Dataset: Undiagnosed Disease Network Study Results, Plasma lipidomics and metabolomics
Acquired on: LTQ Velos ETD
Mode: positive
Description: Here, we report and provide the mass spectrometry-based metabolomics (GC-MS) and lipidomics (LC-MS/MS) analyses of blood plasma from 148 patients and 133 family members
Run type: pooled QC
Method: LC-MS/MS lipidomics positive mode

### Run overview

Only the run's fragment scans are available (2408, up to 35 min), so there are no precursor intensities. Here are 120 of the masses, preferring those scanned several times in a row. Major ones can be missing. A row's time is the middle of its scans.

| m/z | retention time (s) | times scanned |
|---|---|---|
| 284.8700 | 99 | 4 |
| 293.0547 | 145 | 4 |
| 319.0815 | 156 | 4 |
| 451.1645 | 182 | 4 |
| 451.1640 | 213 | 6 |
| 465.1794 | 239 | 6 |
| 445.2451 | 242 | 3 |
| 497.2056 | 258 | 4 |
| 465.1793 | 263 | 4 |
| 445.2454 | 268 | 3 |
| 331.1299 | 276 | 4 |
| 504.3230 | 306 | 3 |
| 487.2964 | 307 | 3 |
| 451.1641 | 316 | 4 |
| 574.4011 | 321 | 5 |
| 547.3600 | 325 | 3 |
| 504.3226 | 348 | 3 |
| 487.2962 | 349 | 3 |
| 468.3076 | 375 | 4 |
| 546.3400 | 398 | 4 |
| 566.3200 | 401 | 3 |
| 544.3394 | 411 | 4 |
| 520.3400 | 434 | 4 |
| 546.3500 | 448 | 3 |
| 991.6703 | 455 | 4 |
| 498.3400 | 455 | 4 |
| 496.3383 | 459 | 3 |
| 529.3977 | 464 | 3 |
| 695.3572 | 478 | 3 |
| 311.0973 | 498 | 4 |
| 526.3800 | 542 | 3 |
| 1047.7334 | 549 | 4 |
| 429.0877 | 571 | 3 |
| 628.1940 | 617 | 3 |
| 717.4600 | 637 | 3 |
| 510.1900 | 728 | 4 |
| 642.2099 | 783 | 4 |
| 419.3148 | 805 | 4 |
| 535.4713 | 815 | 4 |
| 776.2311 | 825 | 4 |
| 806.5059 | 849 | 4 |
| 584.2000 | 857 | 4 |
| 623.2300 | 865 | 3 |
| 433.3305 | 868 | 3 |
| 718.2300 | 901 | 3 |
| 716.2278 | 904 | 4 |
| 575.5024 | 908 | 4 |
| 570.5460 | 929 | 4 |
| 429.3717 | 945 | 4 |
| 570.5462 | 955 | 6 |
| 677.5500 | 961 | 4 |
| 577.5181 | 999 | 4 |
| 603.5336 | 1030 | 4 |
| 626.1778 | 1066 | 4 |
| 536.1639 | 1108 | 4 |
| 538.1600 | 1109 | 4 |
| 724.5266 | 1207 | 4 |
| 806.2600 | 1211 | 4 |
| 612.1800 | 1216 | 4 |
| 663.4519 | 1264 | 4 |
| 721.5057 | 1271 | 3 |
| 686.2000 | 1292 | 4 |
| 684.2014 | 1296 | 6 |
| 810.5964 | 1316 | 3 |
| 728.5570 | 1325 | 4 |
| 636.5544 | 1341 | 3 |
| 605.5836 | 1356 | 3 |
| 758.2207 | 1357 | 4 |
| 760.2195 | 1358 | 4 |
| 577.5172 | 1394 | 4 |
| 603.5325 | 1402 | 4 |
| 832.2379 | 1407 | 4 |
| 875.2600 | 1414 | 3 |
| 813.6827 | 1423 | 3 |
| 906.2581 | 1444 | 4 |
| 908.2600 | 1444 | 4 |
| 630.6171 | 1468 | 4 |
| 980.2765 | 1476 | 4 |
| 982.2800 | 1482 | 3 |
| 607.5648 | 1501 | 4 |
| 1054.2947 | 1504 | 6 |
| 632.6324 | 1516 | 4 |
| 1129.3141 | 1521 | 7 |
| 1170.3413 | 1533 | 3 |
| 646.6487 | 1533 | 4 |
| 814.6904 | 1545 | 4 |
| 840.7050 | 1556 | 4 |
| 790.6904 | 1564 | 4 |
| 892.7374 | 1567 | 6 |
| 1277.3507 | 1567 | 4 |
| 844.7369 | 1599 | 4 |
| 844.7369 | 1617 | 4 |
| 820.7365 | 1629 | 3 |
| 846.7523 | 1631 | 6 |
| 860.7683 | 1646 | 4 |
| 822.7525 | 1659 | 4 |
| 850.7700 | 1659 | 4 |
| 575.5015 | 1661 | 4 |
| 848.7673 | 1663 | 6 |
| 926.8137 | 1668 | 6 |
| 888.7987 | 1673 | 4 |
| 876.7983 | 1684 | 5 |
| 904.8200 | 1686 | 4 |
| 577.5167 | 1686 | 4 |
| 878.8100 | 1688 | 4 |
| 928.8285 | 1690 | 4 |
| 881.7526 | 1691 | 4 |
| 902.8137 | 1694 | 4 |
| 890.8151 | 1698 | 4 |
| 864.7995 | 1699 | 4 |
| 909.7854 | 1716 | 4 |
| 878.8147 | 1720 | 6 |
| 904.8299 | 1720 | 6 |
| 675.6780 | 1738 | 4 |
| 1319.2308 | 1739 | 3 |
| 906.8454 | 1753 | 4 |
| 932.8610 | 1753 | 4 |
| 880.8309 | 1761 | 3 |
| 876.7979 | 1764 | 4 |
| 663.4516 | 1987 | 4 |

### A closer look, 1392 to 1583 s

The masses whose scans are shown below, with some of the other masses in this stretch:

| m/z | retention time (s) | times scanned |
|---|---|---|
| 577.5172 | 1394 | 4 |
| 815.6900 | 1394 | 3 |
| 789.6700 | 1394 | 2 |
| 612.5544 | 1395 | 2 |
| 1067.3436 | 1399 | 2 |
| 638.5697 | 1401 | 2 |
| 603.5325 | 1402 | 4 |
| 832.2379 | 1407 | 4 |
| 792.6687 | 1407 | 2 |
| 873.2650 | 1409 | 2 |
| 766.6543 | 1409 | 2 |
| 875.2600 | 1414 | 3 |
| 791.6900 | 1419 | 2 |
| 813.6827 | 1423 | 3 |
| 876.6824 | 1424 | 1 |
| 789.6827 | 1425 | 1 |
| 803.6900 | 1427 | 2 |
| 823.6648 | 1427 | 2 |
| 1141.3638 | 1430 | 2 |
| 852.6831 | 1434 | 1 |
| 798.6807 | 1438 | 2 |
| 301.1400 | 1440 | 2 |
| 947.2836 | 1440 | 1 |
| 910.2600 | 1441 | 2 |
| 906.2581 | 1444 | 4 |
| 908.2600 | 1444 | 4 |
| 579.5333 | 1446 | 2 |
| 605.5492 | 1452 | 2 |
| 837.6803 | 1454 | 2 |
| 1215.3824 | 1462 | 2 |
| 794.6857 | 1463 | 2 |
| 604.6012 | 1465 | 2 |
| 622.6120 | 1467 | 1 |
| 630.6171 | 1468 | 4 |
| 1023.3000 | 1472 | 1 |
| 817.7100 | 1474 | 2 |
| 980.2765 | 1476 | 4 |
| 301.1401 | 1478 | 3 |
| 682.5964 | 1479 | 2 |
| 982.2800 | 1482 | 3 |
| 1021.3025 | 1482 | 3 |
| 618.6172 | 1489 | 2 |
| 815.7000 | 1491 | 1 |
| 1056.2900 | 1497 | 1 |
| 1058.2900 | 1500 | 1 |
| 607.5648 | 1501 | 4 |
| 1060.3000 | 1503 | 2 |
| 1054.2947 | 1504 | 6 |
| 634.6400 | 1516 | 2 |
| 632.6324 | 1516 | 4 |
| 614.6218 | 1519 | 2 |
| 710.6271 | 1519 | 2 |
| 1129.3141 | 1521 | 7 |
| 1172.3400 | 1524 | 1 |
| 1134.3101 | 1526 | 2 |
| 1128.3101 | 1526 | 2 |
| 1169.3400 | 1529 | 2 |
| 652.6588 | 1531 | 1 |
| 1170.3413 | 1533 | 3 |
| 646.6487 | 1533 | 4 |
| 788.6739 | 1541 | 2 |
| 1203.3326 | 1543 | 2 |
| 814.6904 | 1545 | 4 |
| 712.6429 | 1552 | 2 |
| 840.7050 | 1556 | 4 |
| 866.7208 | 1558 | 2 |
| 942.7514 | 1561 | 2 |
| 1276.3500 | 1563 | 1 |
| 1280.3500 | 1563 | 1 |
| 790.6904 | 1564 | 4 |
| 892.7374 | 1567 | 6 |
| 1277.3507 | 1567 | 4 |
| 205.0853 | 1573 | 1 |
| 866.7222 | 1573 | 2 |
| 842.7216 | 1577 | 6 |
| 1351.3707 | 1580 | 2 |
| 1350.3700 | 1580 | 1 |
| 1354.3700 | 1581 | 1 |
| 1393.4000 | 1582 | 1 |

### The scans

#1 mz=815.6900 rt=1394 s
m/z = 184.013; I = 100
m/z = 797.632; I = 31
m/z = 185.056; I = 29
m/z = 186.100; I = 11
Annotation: A weak lead: SM 42:2;O2, C47H93N2O6P, [M+H]+. What was isolated is the M+2 isotope of that ion.

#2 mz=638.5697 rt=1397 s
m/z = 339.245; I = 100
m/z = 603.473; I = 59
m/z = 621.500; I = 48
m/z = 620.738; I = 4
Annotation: Tentative composition C39H76NO5+. A better scan would help confirm this. Some main peaks are unassigned, so the spectrum may be mixed.

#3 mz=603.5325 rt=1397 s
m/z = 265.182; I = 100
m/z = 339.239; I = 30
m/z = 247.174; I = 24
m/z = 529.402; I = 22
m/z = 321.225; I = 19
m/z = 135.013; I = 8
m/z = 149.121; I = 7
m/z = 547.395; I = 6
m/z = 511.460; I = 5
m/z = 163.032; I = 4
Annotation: Composition C39H71O4+; not identified further. A better scan would help confirm this.

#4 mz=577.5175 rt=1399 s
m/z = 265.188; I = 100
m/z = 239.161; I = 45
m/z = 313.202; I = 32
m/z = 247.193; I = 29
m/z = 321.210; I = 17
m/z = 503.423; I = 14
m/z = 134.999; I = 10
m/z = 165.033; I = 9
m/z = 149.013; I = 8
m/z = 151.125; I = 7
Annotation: Composition C37H69O4+; not identified further. A better scan would help confirm this. Some main peaks are unassigned, so the spectrum may be mixed.

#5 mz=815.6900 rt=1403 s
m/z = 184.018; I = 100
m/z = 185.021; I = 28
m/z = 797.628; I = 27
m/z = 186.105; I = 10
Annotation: Tentative composition C47H94N2O6P+. What was isolated is the M+2 isotope of that ion.

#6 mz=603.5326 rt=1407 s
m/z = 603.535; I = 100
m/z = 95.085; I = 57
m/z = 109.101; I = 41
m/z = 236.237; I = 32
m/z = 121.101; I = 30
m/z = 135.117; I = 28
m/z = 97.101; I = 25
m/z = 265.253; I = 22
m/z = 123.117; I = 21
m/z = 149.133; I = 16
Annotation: C39H71O4+; most likely C39H72O5 as [M+H-H2O]+. No structure assigned. Likely class: Glycerolipids.
Peak formulas, by exact mass: 95.085 C7H11+; 97.101 C7H13+; 109.101 C8H13+; 121.101 C9H13+; 123.117 C9H15+; 135.117 C10H15+; 149.133 C11H17+; 265.253 C18H33O+; 603.535 C39H71O4+ precursor

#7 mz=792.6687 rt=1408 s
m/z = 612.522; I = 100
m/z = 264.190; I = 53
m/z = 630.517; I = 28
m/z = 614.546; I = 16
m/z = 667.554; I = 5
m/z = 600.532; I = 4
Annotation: Likely the lipid HexCer 42:2;O2 (C48H91NO8, [M+H-H2O]+). A better scan would help confirm this.
Peak formulas, by exact mass: 612.522 C36H70NO6+

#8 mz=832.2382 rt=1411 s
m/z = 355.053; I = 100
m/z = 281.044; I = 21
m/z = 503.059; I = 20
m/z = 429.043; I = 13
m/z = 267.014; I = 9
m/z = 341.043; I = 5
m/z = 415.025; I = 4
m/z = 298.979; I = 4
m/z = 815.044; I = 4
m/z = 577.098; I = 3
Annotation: Likely siloxane background ion. A better scan would help confirm this.

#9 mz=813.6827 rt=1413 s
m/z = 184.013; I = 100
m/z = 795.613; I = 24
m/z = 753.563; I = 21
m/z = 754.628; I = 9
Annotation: Tentative composition C47H94N2O6P+. A better scan would help confirm this.

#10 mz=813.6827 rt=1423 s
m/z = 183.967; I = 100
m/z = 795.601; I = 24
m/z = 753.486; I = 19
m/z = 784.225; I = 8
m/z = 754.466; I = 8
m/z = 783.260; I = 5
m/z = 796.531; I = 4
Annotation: Tentative composition C47H94N2O6P+. A better scan would help confirm this.

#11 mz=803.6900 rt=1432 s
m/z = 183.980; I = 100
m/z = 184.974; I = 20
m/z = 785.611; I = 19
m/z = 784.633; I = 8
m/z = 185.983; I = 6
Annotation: Tentative composition C46H94N2O6P+. What was isolated is the M+2 isotope of that ion.

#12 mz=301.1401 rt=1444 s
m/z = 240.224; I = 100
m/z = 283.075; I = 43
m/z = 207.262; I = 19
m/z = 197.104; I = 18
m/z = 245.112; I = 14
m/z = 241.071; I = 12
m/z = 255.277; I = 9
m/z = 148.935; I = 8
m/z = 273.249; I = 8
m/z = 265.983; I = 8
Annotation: Composition C16H22NaO4+; not identified further. This ion alone may not settle the call.

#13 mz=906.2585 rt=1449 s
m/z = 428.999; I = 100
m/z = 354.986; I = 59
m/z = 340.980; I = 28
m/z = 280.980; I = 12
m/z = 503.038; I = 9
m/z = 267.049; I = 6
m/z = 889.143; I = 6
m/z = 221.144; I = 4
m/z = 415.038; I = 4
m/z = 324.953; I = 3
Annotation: Likely siloxane background ion. A better scan would help confirm this.

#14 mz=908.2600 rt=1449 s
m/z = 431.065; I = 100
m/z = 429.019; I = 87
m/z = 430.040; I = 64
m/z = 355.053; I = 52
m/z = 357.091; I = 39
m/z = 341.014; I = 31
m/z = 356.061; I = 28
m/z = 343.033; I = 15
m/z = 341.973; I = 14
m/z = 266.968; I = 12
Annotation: Likely siloxane background ion. A better scan would help confirm this.

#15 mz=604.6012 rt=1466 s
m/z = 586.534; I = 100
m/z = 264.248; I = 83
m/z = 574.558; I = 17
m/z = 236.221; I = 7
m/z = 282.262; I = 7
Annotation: Composition C40H78NO2+; not identified further. A better scan would help confirm this. Some main peaks are unassigned, so the spectrum may be mixed.

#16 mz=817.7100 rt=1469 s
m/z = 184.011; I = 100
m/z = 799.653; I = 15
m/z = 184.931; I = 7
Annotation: Tentative composition C47H98N2O6P+. A better scan would help confirm this.

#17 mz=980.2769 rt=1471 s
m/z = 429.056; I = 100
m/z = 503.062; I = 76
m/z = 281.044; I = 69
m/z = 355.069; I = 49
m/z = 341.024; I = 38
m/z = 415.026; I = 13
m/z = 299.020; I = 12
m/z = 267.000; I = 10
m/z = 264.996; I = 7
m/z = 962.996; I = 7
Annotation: C45H51NNaO22+; most likely C45H51NO22 as [M+Na]+. No structure assigned. A better scan would help confirm this.
Peak formulas, by exact mass: 281.044 C16H9O5+; 355.069 C18H13NO7+•; 415.026 C17H12NaO11+

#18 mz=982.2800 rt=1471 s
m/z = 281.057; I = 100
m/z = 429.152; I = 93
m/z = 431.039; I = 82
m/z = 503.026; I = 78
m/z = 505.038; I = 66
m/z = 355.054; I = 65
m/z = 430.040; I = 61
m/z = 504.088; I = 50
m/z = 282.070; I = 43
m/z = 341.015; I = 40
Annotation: Tentative composition C43H52NO25+. A better scan would help confirm this.
Peak formulas, by exact mass: 341.015 C13H9O11+; 429.152 C23H25O8+; 430.040 C19H12NO11+; 505.038 C25H13O12+

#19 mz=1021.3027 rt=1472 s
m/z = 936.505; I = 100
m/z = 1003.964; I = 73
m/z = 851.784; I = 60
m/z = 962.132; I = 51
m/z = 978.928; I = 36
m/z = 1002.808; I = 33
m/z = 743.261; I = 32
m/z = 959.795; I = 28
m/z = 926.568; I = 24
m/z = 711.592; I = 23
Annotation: Tentative composition C47H54N2NaO22+. This ion alone may not settle the call. Some main peaks are unassigned, so the spectrum may be mixed.

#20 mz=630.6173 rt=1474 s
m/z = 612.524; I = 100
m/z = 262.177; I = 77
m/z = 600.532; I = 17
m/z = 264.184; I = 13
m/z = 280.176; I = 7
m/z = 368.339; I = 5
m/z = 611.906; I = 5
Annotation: Tentative composition C42H80NO2+. A better scan would help confirm this. Some main peaks are unassigned, so the spectrum may be mixed.

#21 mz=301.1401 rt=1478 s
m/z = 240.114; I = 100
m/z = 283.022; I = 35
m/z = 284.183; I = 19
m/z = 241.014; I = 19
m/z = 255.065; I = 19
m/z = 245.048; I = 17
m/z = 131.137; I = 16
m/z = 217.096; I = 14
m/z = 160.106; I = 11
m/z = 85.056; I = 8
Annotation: Tentative composition C16H22NaO4+. A better scan would help confirm this.

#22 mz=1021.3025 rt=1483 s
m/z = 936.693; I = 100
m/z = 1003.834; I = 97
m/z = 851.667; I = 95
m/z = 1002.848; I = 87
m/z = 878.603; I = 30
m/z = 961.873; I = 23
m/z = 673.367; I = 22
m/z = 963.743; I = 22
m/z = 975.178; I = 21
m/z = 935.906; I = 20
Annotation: Tentative composition C47H54N2NaO22+. This ion alone may not settle the call.

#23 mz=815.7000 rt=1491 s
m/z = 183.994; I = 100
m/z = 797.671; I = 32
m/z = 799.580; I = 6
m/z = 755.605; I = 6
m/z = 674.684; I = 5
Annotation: Composition C47H96N2O6P+; not identified further. A better scan would help confirm this.

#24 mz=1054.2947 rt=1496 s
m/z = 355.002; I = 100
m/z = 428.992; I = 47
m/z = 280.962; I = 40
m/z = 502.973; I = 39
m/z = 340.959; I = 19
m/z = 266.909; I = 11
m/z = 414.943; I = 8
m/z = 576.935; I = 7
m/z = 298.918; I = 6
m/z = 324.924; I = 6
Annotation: Likely siloxane background ion. A better scan would help confirm this.

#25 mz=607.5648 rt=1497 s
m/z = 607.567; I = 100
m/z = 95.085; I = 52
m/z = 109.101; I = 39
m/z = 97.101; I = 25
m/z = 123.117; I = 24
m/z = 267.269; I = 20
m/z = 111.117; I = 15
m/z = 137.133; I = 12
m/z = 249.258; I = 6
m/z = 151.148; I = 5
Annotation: Composition C39H75O4+; not identified further. Likely class: Glycerolipids.
Peak formulas, by exact mass: 95.085 C7H11+; 97.101 C7H13+; 109.101 C8H13+; 111.117 C8H15+; 123.117 C9H15+; 137.133 C10H17+; 151.148 C11H19+; 249.258 C18H33+; 267.269 C18H35O+; 607.567 C39H75O4+ precursor

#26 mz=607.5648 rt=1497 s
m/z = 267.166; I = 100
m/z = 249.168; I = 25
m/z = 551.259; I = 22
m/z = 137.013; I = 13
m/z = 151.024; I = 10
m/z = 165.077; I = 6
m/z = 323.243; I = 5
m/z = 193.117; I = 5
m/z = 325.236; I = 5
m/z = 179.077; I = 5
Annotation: Composition C39H75O4+; not identified further. A better scan would help confirm this.

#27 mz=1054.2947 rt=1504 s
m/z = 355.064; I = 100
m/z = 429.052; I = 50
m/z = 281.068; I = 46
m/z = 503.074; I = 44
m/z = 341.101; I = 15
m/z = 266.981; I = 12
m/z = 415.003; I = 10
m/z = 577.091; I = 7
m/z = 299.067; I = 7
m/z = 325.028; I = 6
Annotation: Likely siloxane background ion. A better scan would help confirm this.

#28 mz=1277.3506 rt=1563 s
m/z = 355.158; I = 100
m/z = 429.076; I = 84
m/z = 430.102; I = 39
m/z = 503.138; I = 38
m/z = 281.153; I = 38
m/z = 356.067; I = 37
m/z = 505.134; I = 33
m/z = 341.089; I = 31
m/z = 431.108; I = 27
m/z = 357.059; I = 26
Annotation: Likely siloxane background ion. A better scan would help confirm this.

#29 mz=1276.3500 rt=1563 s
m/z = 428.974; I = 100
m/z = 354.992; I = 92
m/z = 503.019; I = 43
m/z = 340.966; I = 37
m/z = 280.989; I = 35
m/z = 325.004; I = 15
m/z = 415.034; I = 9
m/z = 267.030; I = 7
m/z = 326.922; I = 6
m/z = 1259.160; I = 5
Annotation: Likely siloxane background ion. A better scan would help confirm this.

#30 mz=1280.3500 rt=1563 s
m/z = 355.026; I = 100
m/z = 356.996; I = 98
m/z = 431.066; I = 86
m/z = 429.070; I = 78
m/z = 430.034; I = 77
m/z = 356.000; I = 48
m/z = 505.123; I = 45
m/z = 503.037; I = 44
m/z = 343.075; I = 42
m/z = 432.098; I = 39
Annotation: Likely siloxane background ion. A better scan would help confirm this.

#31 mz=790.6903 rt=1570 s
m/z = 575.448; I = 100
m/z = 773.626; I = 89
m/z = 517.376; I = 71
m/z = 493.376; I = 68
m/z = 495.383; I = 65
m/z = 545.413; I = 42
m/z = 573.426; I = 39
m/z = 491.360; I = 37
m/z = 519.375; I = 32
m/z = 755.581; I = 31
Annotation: Composition C49H92NO6+; not identified further. A better scan would help confirm this. Some main peaks are unassigned, so the spectrum may be mixed.

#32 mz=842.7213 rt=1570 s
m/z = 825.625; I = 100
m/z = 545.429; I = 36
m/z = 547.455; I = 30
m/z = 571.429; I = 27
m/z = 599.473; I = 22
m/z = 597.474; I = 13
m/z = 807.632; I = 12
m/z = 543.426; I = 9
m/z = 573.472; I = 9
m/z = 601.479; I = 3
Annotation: Composition C53H96NO6+; not identified further. A better scan would help confirm this. Some main peaks are unassigned, so the spectrum may be mixed.

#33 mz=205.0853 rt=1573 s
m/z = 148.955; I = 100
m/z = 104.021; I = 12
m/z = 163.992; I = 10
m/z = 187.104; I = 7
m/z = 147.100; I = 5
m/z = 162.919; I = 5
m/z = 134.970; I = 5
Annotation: Tentative composition C12H13O3+. A better scan would help confirm this. Some main peaks are unassigned, so the spectrum may be mixed.

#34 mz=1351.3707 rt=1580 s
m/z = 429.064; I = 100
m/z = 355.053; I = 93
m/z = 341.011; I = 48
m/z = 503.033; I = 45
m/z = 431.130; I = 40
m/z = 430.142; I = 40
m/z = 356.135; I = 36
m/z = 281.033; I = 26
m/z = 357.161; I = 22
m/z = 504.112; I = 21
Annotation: Likely siloxane background ion. A better scan would help confirm this.

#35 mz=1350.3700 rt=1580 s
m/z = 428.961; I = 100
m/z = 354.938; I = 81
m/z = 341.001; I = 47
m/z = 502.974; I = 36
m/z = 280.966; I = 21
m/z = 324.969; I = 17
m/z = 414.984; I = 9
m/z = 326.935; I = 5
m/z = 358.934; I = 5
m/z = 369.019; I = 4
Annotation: Likely siloxane background ion. A better scan would help confirm this.

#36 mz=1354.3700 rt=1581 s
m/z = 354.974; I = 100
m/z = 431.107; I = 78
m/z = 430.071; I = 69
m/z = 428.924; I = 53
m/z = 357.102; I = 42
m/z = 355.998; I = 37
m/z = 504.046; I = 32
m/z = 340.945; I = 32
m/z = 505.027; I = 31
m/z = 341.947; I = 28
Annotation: Likely siloxane background ion. A better scan would help confirm this.

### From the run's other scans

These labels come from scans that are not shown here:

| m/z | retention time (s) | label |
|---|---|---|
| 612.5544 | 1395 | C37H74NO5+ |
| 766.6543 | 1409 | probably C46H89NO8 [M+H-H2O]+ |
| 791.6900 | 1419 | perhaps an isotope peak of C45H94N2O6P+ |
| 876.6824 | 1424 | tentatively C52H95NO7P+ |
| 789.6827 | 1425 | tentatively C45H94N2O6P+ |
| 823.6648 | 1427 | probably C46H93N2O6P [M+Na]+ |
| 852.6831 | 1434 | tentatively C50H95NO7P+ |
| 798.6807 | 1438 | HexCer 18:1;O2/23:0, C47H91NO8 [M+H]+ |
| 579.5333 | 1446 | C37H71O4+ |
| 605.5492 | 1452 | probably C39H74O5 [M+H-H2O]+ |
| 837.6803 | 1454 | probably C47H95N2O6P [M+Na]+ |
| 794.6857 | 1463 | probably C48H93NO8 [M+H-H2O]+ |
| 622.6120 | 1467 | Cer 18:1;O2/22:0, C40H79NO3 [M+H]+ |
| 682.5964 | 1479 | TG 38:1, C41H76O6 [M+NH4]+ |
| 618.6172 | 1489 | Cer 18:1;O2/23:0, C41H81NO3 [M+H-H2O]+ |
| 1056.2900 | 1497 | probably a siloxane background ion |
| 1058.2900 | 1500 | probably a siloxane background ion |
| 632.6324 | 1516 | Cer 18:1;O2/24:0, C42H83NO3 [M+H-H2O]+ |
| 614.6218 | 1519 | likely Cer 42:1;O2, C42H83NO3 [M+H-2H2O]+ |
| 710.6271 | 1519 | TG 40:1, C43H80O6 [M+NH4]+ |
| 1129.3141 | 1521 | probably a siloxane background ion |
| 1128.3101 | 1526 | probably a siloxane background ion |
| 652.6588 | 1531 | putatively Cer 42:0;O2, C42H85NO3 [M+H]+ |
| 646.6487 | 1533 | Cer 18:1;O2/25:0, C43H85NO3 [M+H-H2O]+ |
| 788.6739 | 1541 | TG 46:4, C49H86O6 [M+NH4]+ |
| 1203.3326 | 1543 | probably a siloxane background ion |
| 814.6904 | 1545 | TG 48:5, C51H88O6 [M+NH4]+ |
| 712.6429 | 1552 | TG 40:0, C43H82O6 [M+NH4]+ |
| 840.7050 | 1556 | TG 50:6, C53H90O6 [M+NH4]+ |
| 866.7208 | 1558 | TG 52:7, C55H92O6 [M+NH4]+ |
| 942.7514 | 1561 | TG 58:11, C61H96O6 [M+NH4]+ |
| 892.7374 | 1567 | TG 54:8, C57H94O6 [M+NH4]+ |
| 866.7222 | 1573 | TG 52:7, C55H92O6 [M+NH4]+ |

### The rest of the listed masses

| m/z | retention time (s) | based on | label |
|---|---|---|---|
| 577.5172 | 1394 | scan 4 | probably C37H69O4+ (the spectrum may be mixed) |
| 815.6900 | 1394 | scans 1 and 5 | perhaps an isotope peak of C47H94N2O6P+ |
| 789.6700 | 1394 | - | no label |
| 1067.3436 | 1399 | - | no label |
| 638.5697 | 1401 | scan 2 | tentatively C39H76NO5+ (the spectrum may be mixed) |
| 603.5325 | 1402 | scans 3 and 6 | probably C39H72O5 [M+H-H2O]+ |
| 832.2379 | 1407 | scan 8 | probably a siloxane background ion |
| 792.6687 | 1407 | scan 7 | likely HexCer 42:2;O2, C48H91NO8 [M+H-H2O]+ |
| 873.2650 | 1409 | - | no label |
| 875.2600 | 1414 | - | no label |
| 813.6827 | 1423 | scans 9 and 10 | tentatively C47H94N2O6P+ |
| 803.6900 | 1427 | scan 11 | perhaps an isotope peak of C46H94N2O6P+ |
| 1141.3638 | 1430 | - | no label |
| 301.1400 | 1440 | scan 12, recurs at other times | probably C16H22NaO4+ (perhaps background, or a peak's tail) |
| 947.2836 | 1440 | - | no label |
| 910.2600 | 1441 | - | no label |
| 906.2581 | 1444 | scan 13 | probably a siloxane background ion |
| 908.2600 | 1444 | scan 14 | probably a siloxane background ion |
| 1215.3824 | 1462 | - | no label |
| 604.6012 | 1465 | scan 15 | probably C40H78NO2+ (the spectrum may be mixed) |
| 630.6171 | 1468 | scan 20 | tentatively C42H80NO2+ (the spectrum may be mixed) |
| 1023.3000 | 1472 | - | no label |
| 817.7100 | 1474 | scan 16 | tentatively C47H98N2O6P+ |
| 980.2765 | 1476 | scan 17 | probably C45H51NO22 [M+Na]+ |
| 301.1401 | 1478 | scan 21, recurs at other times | tentatively C16H22NaO4+ (perhaps background, or a peak's tail) |
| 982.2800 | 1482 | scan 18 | tentatively C43H52NO25+ |
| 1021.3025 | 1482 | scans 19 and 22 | tentatively C47H54N2NaO22+ (the spectrum may be mixed) |
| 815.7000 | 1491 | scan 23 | probably C47H96N2O6P+ |
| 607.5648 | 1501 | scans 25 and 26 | C39H75O4+ |
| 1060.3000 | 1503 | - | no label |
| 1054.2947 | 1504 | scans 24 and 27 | probably a siloxane background ion |
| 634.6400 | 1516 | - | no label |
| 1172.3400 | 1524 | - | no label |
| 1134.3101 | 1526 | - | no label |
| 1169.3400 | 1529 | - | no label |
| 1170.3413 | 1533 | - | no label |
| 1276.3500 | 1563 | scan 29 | probably a siloxane background ion |
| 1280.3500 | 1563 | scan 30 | probably a siloxane background ion |
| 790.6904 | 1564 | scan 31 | probably C49H92NO6+ (the spectrum may be mixed) |
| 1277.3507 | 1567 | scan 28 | probably a siloxane background ion |
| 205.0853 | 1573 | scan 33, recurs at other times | tentatively C12H13O3+ (the spectrum may be mixed) (perhaps background, or a peak's tail) |
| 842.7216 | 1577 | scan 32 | probably C53H96NO6+ (the spectrum may be mixed) |
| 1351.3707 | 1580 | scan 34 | probably a siloxane background ion |
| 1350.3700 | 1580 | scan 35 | probably a siloxane background ion |
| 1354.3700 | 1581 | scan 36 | probably a siloxane background ion |
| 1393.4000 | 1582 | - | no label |